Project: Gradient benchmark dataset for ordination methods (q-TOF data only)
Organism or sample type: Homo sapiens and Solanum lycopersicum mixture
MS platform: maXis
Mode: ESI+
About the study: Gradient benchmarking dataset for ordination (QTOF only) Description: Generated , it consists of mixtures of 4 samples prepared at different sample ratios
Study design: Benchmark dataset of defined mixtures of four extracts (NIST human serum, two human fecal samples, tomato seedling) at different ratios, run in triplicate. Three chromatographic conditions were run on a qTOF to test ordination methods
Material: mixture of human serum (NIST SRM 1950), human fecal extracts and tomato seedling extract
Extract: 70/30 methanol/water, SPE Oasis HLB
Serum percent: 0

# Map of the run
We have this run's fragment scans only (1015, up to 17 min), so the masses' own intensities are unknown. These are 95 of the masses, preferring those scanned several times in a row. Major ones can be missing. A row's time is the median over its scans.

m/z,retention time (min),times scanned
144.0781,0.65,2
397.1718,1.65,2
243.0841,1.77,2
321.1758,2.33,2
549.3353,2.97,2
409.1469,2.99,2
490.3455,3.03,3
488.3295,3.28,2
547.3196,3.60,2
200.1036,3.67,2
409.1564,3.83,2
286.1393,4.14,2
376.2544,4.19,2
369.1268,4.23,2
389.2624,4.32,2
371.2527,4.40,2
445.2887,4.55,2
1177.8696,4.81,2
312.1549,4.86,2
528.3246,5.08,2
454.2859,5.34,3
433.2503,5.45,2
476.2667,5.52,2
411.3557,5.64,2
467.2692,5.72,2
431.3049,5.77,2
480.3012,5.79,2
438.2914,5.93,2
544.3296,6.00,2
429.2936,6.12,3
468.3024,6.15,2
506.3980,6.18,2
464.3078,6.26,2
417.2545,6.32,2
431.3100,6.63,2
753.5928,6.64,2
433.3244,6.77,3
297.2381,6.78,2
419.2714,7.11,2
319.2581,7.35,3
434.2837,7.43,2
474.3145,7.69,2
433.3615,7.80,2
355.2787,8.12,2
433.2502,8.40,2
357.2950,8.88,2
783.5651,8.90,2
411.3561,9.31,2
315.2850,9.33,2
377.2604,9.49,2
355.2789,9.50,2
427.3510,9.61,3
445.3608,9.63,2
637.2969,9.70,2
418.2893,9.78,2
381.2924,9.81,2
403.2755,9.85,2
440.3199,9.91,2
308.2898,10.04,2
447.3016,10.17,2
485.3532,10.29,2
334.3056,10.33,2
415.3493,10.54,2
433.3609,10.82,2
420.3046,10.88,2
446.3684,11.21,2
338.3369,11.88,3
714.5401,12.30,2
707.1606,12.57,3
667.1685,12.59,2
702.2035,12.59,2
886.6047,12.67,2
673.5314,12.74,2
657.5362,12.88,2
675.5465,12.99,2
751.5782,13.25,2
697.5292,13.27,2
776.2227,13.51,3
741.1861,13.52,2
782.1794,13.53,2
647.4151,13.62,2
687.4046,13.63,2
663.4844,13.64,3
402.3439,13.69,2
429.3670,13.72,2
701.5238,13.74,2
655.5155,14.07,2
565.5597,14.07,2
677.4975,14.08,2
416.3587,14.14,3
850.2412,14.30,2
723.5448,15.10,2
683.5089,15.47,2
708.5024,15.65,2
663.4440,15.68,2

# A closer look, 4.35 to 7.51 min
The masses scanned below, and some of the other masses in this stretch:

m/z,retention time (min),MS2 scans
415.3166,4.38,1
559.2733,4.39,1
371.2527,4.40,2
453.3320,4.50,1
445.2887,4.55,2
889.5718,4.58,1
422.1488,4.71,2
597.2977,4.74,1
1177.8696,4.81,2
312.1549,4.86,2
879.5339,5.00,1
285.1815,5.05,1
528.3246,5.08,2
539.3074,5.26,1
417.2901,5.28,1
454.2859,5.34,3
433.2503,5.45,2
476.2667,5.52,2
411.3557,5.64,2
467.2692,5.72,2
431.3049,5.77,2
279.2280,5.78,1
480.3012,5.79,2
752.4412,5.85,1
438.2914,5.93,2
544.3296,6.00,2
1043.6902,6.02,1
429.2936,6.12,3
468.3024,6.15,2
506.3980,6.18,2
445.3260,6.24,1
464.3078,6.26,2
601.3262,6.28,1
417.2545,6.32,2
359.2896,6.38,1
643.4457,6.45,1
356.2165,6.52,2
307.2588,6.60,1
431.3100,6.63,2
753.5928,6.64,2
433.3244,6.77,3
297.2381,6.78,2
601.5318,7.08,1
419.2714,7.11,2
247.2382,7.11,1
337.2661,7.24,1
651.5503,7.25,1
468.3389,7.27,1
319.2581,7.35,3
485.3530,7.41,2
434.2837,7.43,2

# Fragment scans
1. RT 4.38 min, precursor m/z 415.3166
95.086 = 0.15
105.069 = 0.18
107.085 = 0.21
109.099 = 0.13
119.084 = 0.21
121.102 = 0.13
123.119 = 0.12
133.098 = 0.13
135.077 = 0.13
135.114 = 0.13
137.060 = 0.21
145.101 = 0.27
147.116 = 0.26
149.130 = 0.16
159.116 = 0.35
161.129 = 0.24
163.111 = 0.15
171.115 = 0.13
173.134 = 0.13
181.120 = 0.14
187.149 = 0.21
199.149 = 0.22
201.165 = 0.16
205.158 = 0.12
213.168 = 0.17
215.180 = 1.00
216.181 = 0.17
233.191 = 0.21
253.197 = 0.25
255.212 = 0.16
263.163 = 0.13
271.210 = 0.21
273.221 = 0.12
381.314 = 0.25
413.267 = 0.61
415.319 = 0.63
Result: Tentative composition C27H43O3+.
Peak formulas, by exact mass:
  95.086 C7H11+
  105.069 C8H9+
  107.085 C8H11+
  109.099 C8H13+
  119.084 C9H11+
  121.102 C9H13+
  123.119 C9H15+
  137.060 C8H9O2+
  145.101 C11H13+
  147.116 C11H15+
  159.116 C12H15+
  163.111 C11H15O+
  171.115 C13H15+
  173.134 C13H17+
  187.149 C14H19+
  199.149 C15H19+
  201.165 C15H21+
  205.158 C14H21O+
  215.180 C16H23+
  233.191 C16H25O+ loss of C11H18O2
  253.197 C19H25+ loss of C8H18O3
  255.212 C19H27+ loss of C8H16O3
  263.163 C16H23O3+ loss of C11H20
  273.221 C19H29O+ loss of C8H14O2
  415.319 C27H43O3+ precursor

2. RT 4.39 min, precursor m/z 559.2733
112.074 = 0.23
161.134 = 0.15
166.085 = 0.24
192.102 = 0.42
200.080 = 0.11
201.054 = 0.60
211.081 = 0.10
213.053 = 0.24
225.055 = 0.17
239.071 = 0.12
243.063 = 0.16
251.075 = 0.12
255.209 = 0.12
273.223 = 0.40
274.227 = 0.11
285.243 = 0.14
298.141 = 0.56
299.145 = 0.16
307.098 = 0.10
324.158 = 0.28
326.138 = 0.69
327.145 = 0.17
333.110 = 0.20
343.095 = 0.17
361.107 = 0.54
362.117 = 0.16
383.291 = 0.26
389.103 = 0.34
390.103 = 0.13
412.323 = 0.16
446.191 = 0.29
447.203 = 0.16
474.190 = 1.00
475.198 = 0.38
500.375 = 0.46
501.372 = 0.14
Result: Tentative composition C33H39N2O6+.
Chance of each structure for C33H38N2O6 [M+H]+:
  O=C(C1C=CC(c2ccc3c(c2)OCO3)C(C(=O)N2CCCCC2)C1Cc1ccc2c(c1)OCO2)N1CCCCC1 (in silico): 7%
  O=C(C1C=CC(c2ccc3c(c2)OCO3)C(Cc2ccc3c(c2)OCO3)C1C(=O)N1CCCCC1)N1CCCCC1 (in silico): 3%
  none of these: 90%
Peak formulas, by exact mass:
  112.074 C6H10NO+
  161.134 C12H17+
  166.085 C9H12NO2+
  192.102 C11H14NO2+
  201.054 C12H9O3+
  213.053 C13H9O3+
  225.055 C14H9O3+
  239.071 C15H11O3+
  273.223 C19H29O+
  298.141 C18H20NO3+
  307.098 C19H15O4+
  324.158 C20H22NO3+
  326.138 C19H20NO4+
  361.107 C22H17O5+ loss of C11H22N2O
  389.103 C23H17O6+ loss of C10H22N2
  446.191 C27H28NO5+ loss of C6H11NO
  447.203 C30H27N2O2+
  474.190 C28H28NO6+ loss of C5H11N
  475.198 C31H27N2O3+

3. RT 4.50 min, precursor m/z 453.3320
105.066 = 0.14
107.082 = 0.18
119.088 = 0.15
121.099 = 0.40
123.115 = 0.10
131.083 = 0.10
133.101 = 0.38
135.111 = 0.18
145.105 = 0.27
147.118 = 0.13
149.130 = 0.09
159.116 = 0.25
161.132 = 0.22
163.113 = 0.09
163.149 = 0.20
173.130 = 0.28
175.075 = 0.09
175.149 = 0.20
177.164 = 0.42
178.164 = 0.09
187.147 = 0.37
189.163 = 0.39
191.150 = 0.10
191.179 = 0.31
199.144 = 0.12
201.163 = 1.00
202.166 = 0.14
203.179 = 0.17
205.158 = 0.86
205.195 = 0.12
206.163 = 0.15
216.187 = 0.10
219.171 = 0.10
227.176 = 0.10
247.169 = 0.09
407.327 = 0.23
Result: [M+H-H2O]+ of C30H46O4; a weak lead is C=C(C)C1CCC2(C(=O)O)CCC3(C)C(CCC4C5(C)CCC(=O)C(C)(C)C5C(O)CC43C)C12 or something close to it. Likely class: Prenol lipids.
Chance of each structure:
  C=C(C)C1CCC2(C(=O)O)CCC3(C)C(CCC4C5(C)CCC(=O)C(C)(C)C5C(O)CC43C)C12 as [M+H-H2O]+: 33%
  CC(C)C1C2CC3(CCC4(C)C(=CCC5C6(C)CCC(=O)C(C)(C)C6CCC54C)C13)C(=O)O2 as [M+H]+: 4%
  none of these: 63%
Peak formulas, by exact mass:
  121.099 C9H13+
  123.115 C9H15+
  133.101 C10H13+
  147.118 C11H15+
  159.116 C12H15+
  161.132 C12H17+
  163.113 C11H15O+
  163.149 C12H19+
  173.130 C13H17+
  175.075 C11H11O2+
  175.149 C13H19+
  177.164 C13H21+
  187.147 C14H19+
  189.163 C14H21+
  191.179 C14H23+
  201.163 C15H21+
  203.179 C15H23+
  205.158 C14H21O+
  205.195 C15H25+
  247.169 C16H23O2+
  407.327 C29H43O+ loss of CH2O2

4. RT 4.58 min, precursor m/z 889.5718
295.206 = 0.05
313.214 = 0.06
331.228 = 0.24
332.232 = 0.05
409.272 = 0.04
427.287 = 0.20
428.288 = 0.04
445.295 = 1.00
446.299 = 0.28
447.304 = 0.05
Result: Tentative composition C54H81O10+.
Peak formulas, by exact mass:
  295.206 C21H27O+
  313.214 C21H29O2+
  331.228 C21H31O3+
  409.272 C27H37O3+
  445.295 C27H41O5+

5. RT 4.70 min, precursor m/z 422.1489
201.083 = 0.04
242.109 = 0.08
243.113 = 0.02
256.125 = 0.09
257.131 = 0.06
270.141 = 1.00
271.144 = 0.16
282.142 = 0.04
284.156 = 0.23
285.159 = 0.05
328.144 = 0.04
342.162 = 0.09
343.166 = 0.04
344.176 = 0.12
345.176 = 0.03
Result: [M+H]+ of C20H24FN3O4S; a weak lead is CC(C)c1nc(N(C)S(C)(=O)=O)nc(-c2ccc(F)cc2)c1C=CC1OCCO1 or something close to it.
Peak formulas, by exact mass:
  344.176 C19H23FN3O2+ loss of CH2O2S

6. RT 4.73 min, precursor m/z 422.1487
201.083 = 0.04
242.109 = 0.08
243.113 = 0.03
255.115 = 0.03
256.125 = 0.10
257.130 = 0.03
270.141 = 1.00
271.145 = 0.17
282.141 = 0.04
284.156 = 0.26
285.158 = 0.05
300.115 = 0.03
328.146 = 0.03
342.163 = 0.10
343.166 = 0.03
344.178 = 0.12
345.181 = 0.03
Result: [M+H]+ of C20H24FN3O4S; a weak lead is CC(C)c1nc(N(C)S(C)(=O)=O)nc(-c2ccc(F)cc2)c1C=CC1OCCO1 or something close to it.
Peak formulas, by exact mass:
  344.178 C19H23FN3O2+ loss of CH2O2S

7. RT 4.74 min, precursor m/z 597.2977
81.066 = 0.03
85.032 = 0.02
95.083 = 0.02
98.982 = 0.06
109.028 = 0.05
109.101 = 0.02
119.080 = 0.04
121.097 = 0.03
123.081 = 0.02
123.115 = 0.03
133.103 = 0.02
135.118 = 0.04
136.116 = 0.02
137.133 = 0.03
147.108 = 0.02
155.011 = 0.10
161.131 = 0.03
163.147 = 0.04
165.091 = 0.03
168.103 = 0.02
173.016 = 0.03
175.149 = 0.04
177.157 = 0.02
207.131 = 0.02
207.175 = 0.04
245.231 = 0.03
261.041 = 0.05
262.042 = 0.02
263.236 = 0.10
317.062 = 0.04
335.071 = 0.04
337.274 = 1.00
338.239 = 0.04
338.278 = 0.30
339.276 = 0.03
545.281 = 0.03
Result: Tentatively the lipid LPI 18:2 (C27H49O12P, [M+H]+).
Peak formulas, by exact mass:
  98.982 H4O4P+
  109.028 C6H5O2+
  175.149 C13H19+
  261.041 C13H9O6+
  263.236 C18H31O+
  337.274 C21H37O3+

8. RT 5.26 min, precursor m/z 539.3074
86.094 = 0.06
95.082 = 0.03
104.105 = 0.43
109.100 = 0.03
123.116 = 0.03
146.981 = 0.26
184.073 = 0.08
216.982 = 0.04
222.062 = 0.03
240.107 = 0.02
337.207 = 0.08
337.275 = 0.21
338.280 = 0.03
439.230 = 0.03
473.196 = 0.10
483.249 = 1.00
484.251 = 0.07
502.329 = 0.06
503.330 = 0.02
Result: Tentative composition C24H48N2O9P+. Another ion of the same compound would help confirm this.
Peak formulas, by exact mass:
  184.073 C5H15NO4P+
  483.249 C20H40N2O9P+ loss of C4H8

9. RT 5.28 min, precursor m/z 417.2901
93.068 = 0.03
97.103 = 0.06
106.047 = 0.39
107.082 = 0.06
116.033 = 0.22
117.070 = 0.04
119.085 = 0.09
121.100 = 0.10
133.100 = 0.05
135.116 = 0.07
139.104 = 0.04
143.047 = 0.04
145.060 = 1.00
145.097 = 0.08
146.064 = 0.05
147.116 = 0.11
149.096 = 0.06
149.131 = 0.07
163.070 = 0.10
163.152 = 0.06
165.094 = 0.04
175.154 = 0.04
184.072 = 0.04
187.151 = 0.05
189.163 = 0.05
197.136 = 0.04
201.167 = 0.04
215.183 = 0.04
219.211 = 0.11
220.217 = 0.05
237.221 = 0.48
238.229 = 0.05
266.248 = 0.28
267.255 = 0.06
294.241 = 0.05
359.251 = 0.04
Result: C21H41N2O6+; most likely C21H40N2O6 as [M+H]+. No structure assigned.
Chance of each structure for C21H40N2O6 [M+H]+:
  CCCCCCCCCCCCCC(O)CC(=O)NCC(=O)NC(CO)C(=O)O (in silico): 17%
  CC(C)CCCCCCCCCCC(O)CC(=O)NCC(=O)NC(CO)C(=O)O (in silico): 5%
  none of these: 78%
Peak formulas, by exact mass:
  97.103 C7H13+
  107.082 C3H11N2O2+
  116.033 C4H6NO3+
  119.085 C9H11+
  121.100 C9H13+
  133.100 C10H13+
  135.116 C10H15+
  143.047 C5H7N2O3+
  145.060 C5H9N2O3+
  145.097 C6H13N2O2+
  147.116 C11H15+
  149.096 C10H13O+
  149.131 C11H17+
  163.070 C5H11N2O4+
  189.163 C14H21+
  219.211 C16H27+ loss of C5H14N2O6
  237.221 C16H29O+ loss of C5H12N2O5
  266.248 C17H32NO+ loss of C4H9NO5
  294.241 C18H32NO2+ loss of C3H9NO4

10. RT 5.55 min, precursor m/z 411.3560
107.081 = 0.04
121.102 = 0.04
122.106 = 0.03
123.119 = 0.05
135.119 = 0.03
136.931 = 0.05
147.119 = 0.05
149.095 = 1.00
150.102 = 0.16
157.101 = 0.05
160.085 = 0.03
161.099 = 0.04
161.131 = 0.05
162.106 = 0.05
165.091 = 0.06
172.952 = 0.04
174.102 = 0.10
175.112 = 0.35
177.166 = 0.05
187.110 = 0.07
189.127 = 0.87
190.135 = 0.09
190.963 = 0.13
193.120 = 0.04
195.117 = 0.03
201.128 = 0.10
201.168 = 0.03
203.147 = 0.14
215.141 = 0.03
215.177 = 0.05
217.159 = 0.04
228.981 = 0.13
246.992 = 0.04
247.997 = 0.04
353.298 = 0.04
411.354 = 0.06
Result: Tentatively the lipid FA 18:1 amide of lysine (C24H46N2O3, [M+H]+).
Peak formulas, by exact mass:
  149.095 C10H13O+
  157.101 C12H13+
  161.131 C12H17+
  165.091 C10H13O2+
  175.112 C12H15O+
  187.110 C13H15O+
  189.127 C13H17O+
  201.128 C14H17O+
  217.159 C15H21O+
  411.354 C24H47N2O3+ precursor

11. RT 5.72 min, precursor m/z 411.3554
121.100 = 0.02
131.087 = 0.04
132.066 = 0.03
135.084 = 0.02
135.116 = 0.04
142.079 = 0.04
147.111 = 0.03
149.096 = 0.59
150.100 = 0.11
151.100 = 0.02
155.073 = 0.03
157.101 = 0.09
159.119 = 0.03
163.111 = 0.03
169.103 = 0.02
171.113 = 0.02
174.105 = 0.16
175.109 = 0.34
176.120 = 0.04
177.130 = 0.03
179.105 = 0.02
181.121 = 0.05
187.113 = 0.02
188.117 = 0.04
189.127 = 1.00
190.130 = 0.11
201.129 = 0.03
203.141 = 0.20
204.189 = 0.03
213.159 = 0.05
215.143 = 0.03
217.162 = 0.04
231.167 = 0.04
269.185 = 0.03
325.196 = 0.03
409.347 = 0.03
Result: Tentatively the lipid FA 18:1 amide of lysine (C24H46N2O3, [M+H]+). This scan alone may not settle the call.
Peak formulas, by exact mass:
  131.087 C10H11+
  135.116 C10H15+
  149.096 C10H13O+
  157.101 C12H13+
  175.109 C7H15N2O3+
  181.121 C11H17O2+
  189.127 C13H17O+
  213.159 C11H21N2O2+ loss of C13H26O

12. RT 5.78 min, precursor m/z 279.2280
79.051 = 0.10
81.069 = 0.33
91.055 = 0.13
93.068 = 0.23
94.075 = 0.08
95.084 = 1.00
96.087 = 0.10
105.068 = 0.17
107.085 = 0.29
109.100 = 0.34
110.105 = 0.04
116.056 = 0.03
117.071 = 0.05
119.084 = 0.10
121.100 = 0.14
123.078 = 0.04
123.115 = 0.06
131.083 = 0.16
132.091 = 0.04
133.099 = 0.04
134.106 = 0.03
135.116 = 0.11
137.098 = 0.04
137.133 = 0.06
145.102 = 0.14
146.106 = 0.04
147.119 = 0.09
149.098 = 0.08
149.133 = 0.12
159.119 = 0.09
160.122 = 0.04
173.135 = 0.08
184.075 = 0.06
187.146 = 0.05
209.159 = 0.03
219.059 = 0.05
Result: Likely the lipid FA 18:3 (C18H30O2, [M+H]+).
Peak formulas, by exact mass:
  81.069 C6H9+ loss of C12H22O2
  91.055 C7H7+ loss of C11H24O2
  95.084 C7H11+ loss of C11H20O2
  107.085 C8H11+ loss of C10H20O2
  109.100 C8H13+ loss of C10H18O2
  117.071 C9H9+
  119.084 C9H11+ loss of C9H20O2
  121.100 C9H13+ loss of C9H18O2
  123.115 C9H15+ loss of C9H16O2
  135.116 C10H15+ loss of C8H16O2
  137.133 C10H17+ loss of C8H14O2
  145.102 C11H13+
  149.133 C11H17+ loss of C7H14O2

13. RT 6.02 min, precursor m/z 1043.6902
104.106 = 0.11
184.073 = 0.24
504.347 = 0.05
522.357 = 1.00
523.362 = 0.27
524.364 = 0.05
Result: Composition C52H105N2O14P2+; not identified further. Much of the strong signal is not assigned to this ion.

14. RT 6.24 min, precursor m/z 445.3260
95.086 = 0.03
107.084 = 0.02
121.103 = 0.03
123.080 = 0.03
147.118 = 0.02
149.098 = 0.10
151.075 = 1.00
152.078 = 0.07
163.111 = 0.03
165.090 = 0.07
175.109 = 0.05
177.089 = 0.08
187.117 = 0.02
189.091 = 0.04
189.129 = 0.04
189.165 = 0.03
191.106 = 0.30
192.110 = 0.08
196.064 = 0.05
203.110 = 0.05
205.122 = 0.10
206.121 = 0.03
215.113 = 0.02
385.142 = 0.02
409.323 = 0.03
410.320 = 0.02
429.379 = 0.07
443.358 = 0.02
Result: C28H45O4+; most likely C28H44O4 as [M+H]+. No structure assigned. Likely class: Prenol lipids.
Peak formulas, by exact mass:
  149.098 C10H13O+
  151.075 C9H11O2+
  165.090 C10H13O2+
  177.089 C11H13O2+
  191.106 C12H15O2+
  205.122 C13H17O2+

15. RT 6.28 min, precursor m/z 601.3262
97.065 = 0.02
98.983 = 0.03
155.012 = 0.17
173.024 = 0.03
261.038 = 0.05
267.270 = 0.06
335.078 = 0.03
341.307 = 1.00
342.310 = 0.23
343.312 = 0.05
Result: Tentatively the lipid LPI 18:0 (C27H53O12P, [M+H]+).
Peak formulas, by exact mass:
  267.270 C18H35O+
  341.307 C21H41O3+

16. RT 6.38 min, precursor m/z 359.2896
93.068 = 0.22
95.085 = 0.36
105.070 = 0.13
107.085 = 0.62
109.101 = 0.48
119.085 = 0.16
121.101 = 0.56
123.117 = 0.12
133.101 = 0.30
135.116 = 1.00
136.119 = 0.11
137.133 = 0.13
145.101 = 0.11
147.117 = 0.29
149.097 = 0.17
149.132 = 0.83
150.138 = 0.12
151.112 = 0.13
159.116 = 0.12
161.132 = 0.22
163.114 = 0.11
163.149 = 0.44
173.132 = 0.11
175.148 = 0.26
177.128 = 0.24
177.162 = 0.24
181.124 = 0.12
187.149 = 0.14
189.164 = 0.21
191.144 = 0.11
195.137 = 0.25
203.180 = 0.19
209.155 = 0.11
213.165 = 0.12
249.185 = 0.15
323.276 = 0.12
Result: [M+H-H2O]+ of C24H40O3; probably Lithocholic acid, CC(CCC(=O)O)C1CCC2C3CCC4CC(O)CCC4(C)C3CCC12C or a near isomer. Likely class: Steroids and steroid derivatives.
Chance of each structure for C24H40O3 [M+H-H2O]+:
  Lithocholic acid, CC(CCC(=O)O)C1CCC2C3CCC4CC(O)CCC4(C)C3CCC12C: 30%
  CC(CCC(=O)O)C1CCC2C3CCC4CCCC(O)C4(C)C3CCC12C: 4%
  7alpha-Hydroxy-5beta-cholan-24-oic Acid, CC(CCC(=O)O)C1CCC2C3C(O)CC4CCCCC4(C)C3CCC12C: 3%
  none of these: 63%
Peak formulas, by exact mass:
  93.068 C7H9+
  95.085 C7H11+
  105.070 C8H9+
  107.085 C8H11+
  109.101 C8H13+
  119.085 C9H11+
  121.101 C9H13+
  123.117 C9H15+
  133.101 C10H13+
  135.116 C10H15+
  137.133 C10H17+
  145.101 C11H13+
  147.117 C11H15+
  149.097 C10H13O+
  149.132 C11H17+
  151.112 C10H15O+
  159.116 C12H15+
  161.132 C12H17+ loss of C12H22O2
  163.149 C12H19+ loss of C12H20O2
  173.132 C13H17+ loss of C11H22O2
  175.148 C13H19+ loss of C11H20O2
  177.128 C12H17O+ loss of C12H22O
  177.162 C13H21+ loss of C11H18O2
  181.124 C11H17O2+ loss of C13H22
  187.149 C14H19+ loss of C10H20O2
  189.164 C14H21+ loss of C10H18O2
  191.144 C13H19O+ loss of C11H20O
  195.137 C12H19O2+ loss of C12H20
  203.180 C15H23+ loss of C9H16O2
  209.155 C13H21O2+ loss of C11H18
  213.165 C16H21+ loss of C8H18O2
  249.185 C16H25O2+ loss of C8H14
  323.276 C24H35+ loss of 2 H2O

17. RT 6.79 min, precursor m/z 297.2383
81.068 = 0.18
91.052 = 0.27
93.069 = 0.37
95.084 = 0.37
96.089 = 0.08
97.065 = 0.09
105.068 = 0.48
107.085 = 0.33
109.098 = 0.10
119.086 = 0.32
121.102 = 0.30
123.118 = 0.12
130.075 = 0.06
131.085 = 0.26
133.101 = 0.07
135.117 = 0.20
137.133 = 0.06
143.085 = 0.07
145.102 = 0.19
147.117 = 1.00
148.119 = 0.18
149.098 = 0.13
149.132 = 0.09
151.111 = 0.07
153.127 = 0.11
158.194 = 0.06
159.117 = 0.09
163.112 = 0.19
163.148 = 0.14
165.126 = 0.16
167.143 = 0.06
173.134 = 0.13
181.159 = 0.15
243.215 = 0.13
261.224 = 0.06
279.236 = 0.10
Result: C18H33O3+; most likely C18H32O3 as [M+H]+. No structure assigned.
Peak formulas, by exact mass:
  81.068 C6H9+
  91.052 C7H7+
  93.069 C7H9+
  95.084 C7H11+
  97.065 C6H9O+
  105.068 C8H9+
  107.085 C8H11+ loss of C10H22O3
  119.086 C9H11+
  121.102 C9H13+ loss of C9H20O3
  123.118 C9H15+ loss of C9H18O3
  131.085 C10H11+
  133.101 C10H13+
  135.117 C10H15+ loss of C8H18O3
  137.133 C10H17+ loss of C8H16O3
  143.085 C11H11+
  145.102 C11H13+
  147.117 C11H15+
  149.132 C11H17+ loss of C7H16O3
  151.111 C10H15O+ loss of C8H18O2
  153.127 C10H17O+ loss of C8H16O2
  159.117 C12H15+
  163.112 C11H15O+
  163.148 C12H19+ loss of C6H14O3
  165.126 C11H17O+ loss of C7H16O2
  167.143 C11H19O+ loss of C7H14O2
  181.159 C12H21O+ loss of C6H12O2

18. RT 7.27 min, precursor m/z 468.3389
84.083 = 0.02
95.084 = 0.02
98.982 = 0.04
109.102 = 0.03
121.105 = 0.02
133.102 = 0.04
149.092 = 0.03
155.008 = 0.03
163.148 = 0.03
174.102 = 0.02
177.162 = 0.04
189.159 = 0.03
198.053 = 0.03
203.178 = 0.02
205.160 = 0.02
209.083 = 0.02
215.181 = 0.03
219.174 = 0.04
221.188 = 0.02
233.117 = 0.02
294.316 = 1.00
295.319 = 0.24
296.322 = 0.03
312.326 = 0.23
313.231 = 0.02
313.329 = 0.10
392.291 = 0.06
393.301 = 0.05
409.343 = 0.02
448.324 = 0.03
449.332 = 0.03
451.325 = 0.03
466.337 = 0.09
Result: Likely the lipid LPE O-18:0 (C23H50NO6P, [M+H]+).
Peak formulas, by exact mass:
  133.102 C10H13+
  177.162 C13H21+
  294.316 C20H40N+
  312.326 C20H42NO+ loss of C3H9O5P
  392.291 C20H43NO4P+ loss of C3H8O2

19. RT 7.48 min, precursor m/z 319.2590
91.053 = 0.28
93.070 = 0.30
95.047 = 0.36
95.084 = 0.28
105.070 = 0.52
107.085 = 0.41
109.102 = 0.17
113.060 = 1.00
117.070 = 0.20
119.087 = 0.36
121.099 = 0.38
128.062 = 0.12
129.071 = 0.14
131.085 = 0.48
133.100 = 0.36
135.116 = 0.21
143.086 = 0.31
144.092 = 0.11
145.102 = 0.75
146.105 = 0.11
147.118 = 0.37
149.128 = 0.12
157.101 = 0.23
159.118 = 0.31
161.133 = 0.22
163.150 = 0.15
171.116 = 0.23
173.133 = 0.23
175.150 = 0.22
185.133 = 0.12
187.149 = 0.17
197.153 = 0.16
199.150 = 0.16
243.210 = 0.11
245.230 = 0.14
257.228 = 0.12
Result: Tentative composition C21H35O2+.
Peak formulas, by exact mass:
  91.053 C7H7+
  93.070 C7H9+
  95.047 C6H7O+
  95.084 C7H11+
  105.070 C8H9+
  107.085 C8H11+
  109.102 C8H13+
  113.060 C6H9O2+
  117.070 C9H9+
  119.087 C9H11+
  121.099 C9H13+ loss of C12H22O2
  129.071 C10H9+
  131.085 C10H11+ loss of C11H24O2
  133.100 C10H13+ loss of C11H22O2
  135.116 C10H15+ loss of C11H20O2
  143.086 C11H11+
  145.102 C11H13+ loss of C10H22O2
  147.118 C11H15+ loss of C10H20O2
  157.101 C12H13+
  159.118 C12H15+ loss of C9H20O2
  161.133 C12H17+ loss of C9H18O2
  163.150 C12H19+ loss of C9H16O2
  171.116 C13H15+
  173.133 C13H17+ loss of C8H18O2
  175.150 C13H19+ loss of C8H16O2
  187.149 C14H19+ loss of C7H16O2
  197.153 C12H21O2+ loss of C9H14
  243.210 C18H27+ loss of C3H8O2
  257.228 C19H29+ loss of C2H6O2

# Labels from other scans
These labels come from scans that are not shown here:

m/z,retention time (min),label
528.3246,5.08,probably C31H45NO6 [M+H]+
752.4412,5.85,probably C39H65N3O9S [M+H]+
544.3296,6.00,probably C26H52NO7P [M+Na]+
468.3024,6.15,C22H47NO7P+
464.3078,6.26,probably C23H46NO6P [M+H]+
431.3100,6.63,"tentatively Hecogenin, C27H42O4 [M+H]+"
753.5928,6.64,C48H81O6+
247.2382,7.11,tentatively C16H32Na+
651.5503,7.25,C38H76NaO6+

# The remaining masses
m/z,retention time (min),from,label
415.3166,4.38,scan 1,tentatively C27H43O3+
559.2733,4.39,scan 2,tentatively C33H39N2O6+
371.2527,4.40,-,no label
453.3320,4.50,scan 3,"tentatively C=C(C)C1CCC2(C(=O)O)CCC3(C)C(CCC4C5(C)CCC(=O)C(C)(C)C5C(O)CC43C)C12 or an isomer, C30H46O4 [M+H-H2O]+"
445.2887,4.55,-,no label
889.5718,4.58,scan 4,tentatively C54H81O10+
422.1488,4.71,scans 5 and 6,"tentatively CC(C)c1nc(N(C)S(C)(=O)=O)nc(-c2ccc(F)cc2)c1C=CC1OCCO1 or an isomer, C20H24FN3O4S [M+H]+"
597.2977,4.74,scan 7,"tentatively LPI 18:2, C27H49O12P [M+H]+"
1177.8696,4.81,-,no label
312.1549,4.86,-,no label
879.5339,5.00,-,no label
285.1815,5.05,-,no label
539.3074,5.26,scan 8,tentatively C24H48N2O9P+
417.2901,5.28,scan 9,probably C21H40N2O6 [M+H]+
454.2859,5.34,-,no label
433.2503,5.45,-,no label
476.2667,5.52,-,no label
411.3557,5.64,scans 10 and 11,"tentatively FA 18:1 amide of lysine, C24H46N2O3 [M+H]+"
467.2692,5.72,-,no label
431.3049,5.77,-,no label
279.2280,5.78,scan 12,"likely FA 18:3, C18H30O2 [M+H]+"
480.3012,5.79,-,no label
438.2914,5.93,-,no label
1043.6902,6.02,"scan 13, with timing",probably [2M+H]+ of the molecule that gives 544.3296 (C26H52NO7P)
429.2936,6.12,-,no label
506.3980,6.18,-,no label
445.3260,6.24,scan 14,probably C28H44O4 [M+H]+
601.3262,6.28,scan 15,"tentatively LPI 18:0, C27H53O12P [M+H]+"
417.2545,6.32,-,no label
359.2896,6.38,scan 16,"likely Lithocholic acid or an isomer, C24H40O3 [M+H-H2O]+"
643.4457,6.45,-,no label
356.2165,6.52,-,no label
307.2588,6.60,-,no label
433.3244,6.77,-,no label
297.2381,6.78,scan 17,probably C18H32O3 [M+H]+
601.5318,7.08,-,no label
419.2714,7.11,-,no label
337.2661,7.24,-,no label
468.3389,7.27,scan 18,"likely LPE O-18:0, C23H50NO6P [M+H]+"
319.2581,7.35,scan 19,tentatively C21H35O2+
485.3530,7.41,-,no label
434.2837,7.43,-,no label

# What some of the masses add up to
- At 6.00 min, 2 masses probably come from one molecule, C26H52NO7P: 544.3296 [M+Na]+ and 1043.6902 [2M+H]+.